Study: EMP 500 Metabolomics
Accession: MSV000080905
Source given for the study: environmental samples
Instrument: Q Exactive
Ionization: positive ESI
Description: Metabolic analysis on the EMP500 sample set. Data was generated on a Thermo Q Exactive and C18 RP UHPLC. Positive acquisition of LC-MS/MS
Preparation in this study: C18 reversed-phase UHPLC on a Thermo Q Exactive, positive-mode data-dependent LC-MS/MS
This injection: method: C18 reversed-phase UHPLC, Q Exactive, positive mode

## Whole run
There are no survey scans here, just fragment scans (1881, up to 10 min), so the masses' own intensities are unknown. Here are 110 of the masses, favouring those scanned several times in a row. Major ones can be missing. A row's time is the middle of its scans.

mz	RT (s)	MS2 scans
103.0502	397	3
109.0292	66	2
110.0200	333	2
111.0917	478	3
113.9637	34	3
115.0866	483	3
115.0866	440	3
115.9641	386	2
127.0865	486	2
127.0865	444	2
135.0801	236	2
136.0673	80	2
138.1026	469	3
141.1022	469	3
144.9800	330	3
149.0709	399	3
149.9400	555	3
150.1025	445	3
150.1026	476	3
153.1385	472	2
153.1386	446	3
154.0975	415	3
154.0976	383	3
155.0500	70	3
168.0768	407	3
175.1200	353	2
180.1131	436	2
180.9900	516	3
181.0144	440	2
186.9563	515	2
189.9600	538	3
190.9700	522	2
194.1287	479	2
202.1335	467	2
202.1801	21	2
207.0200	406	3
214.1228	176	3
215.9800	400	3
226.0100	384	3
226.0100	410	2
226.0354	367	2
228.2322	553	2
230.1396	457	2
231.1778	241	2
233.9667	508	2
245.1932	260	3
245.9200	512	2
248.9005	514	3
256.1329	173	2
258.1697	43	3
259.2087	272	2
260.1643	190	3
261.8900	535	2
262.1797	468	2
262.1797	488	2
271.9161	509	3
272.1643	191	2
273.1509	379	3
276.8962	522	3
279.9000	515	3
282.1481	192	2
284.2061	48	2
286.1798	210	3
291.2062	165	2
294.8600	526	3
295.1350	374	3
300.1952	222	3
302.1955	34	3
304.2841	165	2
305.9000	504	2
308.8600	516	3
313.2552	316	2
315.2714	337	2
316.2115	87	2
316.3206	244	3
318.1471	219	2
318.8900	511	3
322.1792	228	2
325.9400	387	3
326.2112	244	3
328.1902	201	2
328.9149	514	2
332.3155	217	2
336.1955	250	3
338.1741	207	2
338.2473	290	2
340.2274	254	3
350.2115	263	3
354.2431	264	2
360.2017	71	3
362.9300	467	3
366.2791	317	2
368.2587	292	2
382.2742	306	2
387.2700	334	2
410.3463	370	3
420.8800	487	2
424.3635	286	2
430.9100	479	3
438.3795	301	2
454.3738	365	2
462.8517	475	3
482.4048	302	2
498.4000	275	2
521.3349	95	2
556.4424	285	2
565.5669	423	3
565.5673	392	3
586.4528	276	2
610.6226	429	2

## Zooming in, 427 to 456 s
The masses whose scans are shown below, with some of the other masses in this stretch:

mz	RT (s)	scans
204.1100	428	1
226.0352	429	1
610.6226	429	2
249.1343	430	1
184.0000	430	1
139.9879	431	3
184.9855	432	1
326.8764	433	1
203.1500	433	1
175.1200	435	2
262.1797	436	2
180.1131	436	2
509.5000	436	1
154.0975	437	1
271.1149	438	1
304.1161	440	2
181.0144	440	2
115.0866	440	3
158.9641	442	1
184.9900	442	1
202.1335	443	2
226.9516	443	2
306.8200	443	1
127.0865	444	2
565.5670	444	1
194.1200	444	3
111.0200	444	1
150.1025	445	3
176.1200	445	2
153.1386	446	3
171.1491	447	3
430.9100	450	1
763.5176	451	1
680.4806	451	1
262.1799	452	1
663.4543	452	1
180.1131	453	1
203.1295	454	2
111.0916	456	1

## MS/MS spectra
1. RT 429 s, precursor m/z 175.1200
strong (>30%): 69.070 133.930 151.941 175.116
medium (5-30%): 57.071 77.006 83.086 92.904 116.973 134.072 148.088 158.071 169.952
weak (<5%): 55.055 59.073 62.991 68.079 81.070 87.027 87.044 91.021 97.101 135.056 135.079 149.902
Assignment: Small ions: 83.086 C6H11+, 69.070 C5H9+, 57.071 C4H9+.

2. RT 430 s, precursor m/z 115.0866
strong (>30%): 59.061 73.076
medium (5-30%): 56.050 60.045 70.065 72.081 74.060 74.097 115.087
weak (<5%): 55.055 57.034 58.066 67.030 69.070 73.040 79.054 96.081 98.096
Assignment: Neutral losses: C2H2O to 73.076. Assigned product ions: 74.060 C3H8NO+, 73.076 C3H9N2+, 72.081 C4H10N+, 60.045 C2H6NO+, 59.061 C2H7N2+, 56.050 C3H6N+. Ion C5H11N2O+, likely [M+H]+ of C5H10N2O; structure open. Estimated probability 0.90.
Candidates for C5H10N2O [M+H]+, with the chance of each: N-(1-aminopropylidene)acetamide, CCC(N)=NC(C)=O (0.10); N-ethanimidoyl-N-methylacetamide, CC(=N)N(C)C(C)=O (0.05); something else (0.85)

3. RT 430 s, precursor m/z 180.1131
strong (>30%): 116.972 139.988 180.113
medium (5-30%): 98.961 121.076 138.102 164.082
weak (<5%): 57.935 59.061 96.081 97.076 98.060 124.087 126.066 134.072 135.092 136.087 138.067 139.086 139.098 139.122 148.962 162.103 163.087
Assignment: Neutral losses: C2H2O to 138.102. Ion C9H14N3O+, likely [M+H]+ of C9H13N3O; structure open. Much of the strong signal is not assigned to this ion.

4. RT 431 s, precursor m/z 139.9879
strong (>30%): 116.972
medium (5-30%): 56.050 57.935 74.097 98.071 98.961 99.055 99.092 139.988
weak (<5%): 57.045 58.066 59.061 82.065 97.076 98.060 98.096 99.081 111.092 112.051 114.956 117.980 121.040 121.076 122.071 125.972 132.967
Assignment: Likely nickel adduct ion: NiC4H6N2+. Estimated probability 0.60.

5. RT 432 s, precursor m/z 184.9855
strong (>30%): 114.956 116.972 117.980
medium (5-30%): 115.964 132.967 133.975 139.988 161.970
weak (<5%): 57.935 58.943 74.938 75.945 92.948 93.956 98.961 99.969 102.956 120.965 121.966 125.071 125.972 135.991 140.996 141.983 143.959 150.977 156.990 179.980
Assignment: Reads as inorganic or metal-containing ion. Estimated probability 0.80.

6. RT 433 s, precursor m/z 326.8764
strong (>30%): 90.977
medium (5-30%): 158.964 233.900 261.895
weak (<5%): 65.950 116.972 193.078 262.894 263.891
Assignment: Reads as inorganic or metal-containing ion. Estimated probability 0.80.

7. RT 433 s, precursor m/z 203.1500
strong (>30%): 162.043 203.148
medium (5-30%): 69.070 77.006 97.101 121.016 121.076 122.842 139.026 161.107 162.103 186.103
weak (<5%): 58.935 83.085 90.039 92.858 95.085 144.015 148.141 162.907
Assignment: Small ions: 97.101 C7H13+.

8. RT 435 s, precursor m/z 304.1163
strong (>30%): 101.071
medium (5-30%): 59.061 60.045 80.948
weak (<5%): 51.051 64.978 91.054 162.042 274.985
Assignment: Small ions: 101.071 C4H9N2O+, 60.045 C2H6NO+, 59.061 C2H7N2+.

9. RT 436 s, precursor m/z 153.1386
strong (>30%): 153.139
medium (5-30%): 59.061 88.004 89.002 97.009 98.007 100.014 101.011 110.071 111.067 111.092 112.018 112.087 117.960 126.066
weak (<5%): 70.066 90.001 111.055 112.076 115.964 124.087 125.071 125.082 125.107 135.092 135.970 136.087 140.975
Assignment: Neutral losses: C3H6 to 111.092. Ion formula probably C9H17N2+. This scan alone may not settle the call.

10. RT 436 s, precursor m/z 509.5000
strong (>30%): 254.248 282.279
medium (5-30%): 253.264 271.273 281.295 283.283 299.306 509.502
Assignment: [M+H]+ of C32H64N2O2; probably N-[2-(tetradecanoylamino)ethyl]hexadecanamide, CCCCCCCCCCCCCCCC(=O)NCCNC(=O)CCCCCCCCCCCCC or a near isomer. Estimated probability 0.79. Class: Fatty Acyls.

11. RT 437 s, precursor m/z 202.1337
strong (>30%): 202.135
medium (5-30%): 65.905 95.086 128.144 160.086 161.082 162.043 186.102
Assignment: Neutral losses: C3H6 to 160.086. Ion formula probably C12H16N3+. This scan alone may not settle the call.

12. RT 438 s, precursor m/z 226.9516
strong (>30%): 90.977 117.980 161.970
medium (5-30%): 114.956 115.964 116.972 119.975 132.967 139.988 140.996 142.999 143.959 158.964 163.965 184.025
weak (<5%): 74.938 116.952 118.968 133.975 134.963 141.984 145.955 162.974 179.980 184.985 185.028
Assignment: Reads as salt cluster ion. Estimated probability 0.80.

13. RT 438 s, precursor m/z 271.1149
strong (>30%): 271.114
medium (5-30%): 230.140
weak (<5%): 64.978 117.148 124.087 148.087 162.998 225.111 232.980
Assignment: Reads as inorganic or metal-containing ion. This scan alone may not settle the call. Estimated probability 0.78.

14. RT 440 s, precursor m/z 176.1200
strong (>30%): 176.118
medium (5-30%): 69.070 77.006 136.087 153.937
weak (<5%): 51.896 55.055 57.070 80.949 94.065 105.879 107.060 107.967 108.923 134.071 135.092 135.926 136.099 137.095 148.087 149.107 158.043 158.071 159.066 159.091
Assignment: Ion formula probably C10H14N3+. Estimated probability 0.89.

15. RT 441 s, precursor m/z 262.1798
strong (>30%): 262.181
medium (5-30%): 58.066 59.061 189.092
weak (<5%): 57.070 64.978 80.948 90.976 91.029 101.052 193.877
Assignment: Ion formula probably C16H24NO2+. This scan alone may not settle the call. Estimated probability 0.70.
Candidates for C16H25NO3 [M+H-H2O]+, with the chance of each: Axomadol, COc1cccc(C2(O)CC(O)CCC2CN(C)C)c1 (0.26); something else (0.74)

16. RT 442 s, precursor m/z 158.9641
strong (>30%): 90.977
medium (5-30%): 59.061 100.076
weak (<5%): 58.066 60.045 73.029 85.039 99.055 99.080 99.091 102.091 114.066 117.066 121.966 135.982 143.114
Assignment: Reads as salt cluster ion. This scan alone may not settle the call. Estimated probability 0.78.

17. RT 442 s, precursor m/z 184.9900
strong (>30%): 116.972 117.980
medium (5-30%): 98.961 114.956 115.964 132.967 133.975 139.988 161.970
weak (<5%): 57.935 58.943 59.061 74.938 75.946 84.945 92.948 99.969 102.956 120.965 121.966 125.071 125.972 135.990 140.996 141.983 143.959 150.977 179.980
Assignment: Reads as inorganic or metal-containing ion. Estimated probability 0.80.

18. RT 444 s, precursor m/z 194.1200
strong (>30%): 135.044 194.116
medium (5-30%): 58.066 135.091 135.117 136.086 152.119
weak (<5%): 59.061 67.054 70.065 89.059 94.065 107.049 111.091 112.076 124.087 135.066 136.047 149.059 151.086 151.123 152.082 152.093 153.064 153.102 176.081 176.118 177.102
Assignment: Assigned ions: 135.117 C10H15+, 135.044 C8H7O2+, 94.065 C6H8N+, 58.066 C3H8N+. Ion C11H16NO2+, likely [M+H]+ of C11H15NO2; structure open. Estimated probability 0.87.

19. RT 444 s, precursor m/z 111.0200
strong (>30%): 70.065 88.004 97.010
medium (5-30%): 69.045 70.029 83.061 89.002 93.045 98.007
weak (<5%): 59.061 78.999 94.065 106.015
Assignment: Not annotated.

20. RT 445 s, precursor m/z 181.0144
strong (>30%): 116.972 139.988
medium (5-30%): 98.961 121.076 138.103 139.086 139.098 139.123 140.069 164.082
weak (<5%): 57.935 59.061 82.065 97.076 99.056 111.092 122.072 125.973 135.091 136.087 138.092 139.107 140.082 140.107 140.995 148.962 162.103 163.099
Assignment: Likely nickel adduct ion: NiC6H9N3+. Estimated probability 0.54.

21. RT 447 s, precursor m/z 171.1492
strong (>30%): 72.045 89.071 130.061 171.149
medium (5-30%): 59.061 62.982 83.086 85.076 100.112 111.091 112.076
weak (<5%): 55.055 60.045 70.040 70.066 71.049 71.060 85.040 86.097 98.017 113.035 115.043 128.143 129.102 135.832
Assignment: Ion C9H19N2O+, likely [M+H]+ of C9H18N2O; structure open. Estimated probability 0.90.
Candidates for C9H18N2O [M+H]+, with the chance of each: 3-amino-N-cyclohexylpropanamide, NCCC(=O)NC1CCCCC1 (0.21); 3-amino-N-(1-methylcyclopentyl)propanamide, CC1(NC(=O)CCN)CCCC1 (0.05); 2-amino-N-cyclohexylpropanamide, CC(N)C(=O)NC1CCCCC1 (0.03); 3-Cyclohexyl-1,1-dimethylurea, CN(C)C(=O)NC1CCCCC1 (0.03); something else (0.68)

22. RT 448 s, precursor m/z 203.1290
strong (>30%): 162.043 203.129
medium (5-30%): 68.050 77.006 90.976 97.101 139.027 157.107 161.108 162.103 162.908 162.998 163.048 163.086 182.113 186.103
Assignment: Neutral losses: NH3 to 186.103. Ion formula probably C11H15N4+. The call may need more than this one scan.

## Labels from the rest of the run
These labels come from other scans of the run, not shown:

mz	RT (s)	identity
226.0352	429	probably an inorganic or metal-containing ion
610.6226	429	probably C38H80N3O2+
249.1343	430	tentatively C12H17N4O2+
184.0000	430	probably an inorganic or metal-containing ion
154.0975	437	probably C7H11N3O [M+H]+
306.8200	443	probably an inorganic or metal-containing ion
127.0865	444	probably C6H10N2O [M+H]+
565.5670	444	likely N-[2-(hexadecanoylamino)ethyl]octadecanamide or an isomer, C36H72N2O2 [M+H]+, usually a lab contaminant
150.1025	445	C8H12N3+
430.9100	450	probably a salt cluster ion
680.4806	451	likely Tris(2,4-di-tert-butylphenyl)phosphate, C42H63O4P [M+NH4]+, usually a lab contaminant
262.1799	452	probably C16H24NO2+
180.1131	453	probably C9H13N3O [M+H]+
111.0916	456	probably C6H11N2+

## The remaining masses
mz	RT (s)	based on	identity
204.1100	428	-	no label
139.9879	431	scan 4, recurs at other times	probably a nickel adduct ion (perhaps background, or a peak's tail)
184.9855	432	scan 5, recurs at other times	probably an inorganic or metal-containing ion (perhaps background, or a peak's tail)
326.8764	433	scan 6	probably an inorganic or metal-containing ion
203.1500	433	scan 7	no label
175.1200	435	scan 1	no label
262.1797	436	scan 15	tentatively C16H24NO2+
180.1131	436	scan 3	probably C9H13N3O [M+H]+ (the spectrum may be mixed)
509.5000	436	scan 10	likely N-[2-(tetradecanoylamino)ethyl]hexadecanamide or an isomer, C32H64N2O2 [M+H]+, usually a lab contaminant
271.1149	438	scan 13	probably an inorganic or metal-containing ion
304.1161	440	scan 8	no label
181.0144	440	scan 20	probably a nickel adduct ion
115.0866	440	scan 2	probably C5H10N2O [M+H]+
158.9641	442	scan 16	probably a salt cluster ion
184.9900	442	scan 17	probably an inorganic or metal-containing ion
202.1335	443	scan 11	tentatively C12H16N3+
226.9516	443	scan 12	probably a salt cluster ion
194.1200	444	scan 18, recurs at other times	probably C11H15NO2 [M+H]+ (perhaps background, or a peak's tail)
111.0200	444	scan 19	no label
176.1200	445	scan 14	tentatively C10H14N3+
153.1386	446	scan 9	tentatively C9H17N2+
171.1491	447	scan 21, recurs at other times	probably C9H18N2O [M+H]+ (perhaps background, or a peak's tail)
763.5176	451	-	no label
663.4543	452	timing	probably [M+H]+ of the molecule that gives 680.4806 (likely Tris(2,4-di-tert-butylphenyl)phosphate), usually a lab contaminant
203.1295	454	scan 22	tentatively C11H15N4+

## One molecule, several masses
- At 451 s, 2 masses probably come from one molecule, likely Tris(2,4-di-tert-butylphenyl)phosphate (C42H63O4P), usually a lab contaminant: 680.4806 [M+NH4]+ and 663.4543 [M+H]+.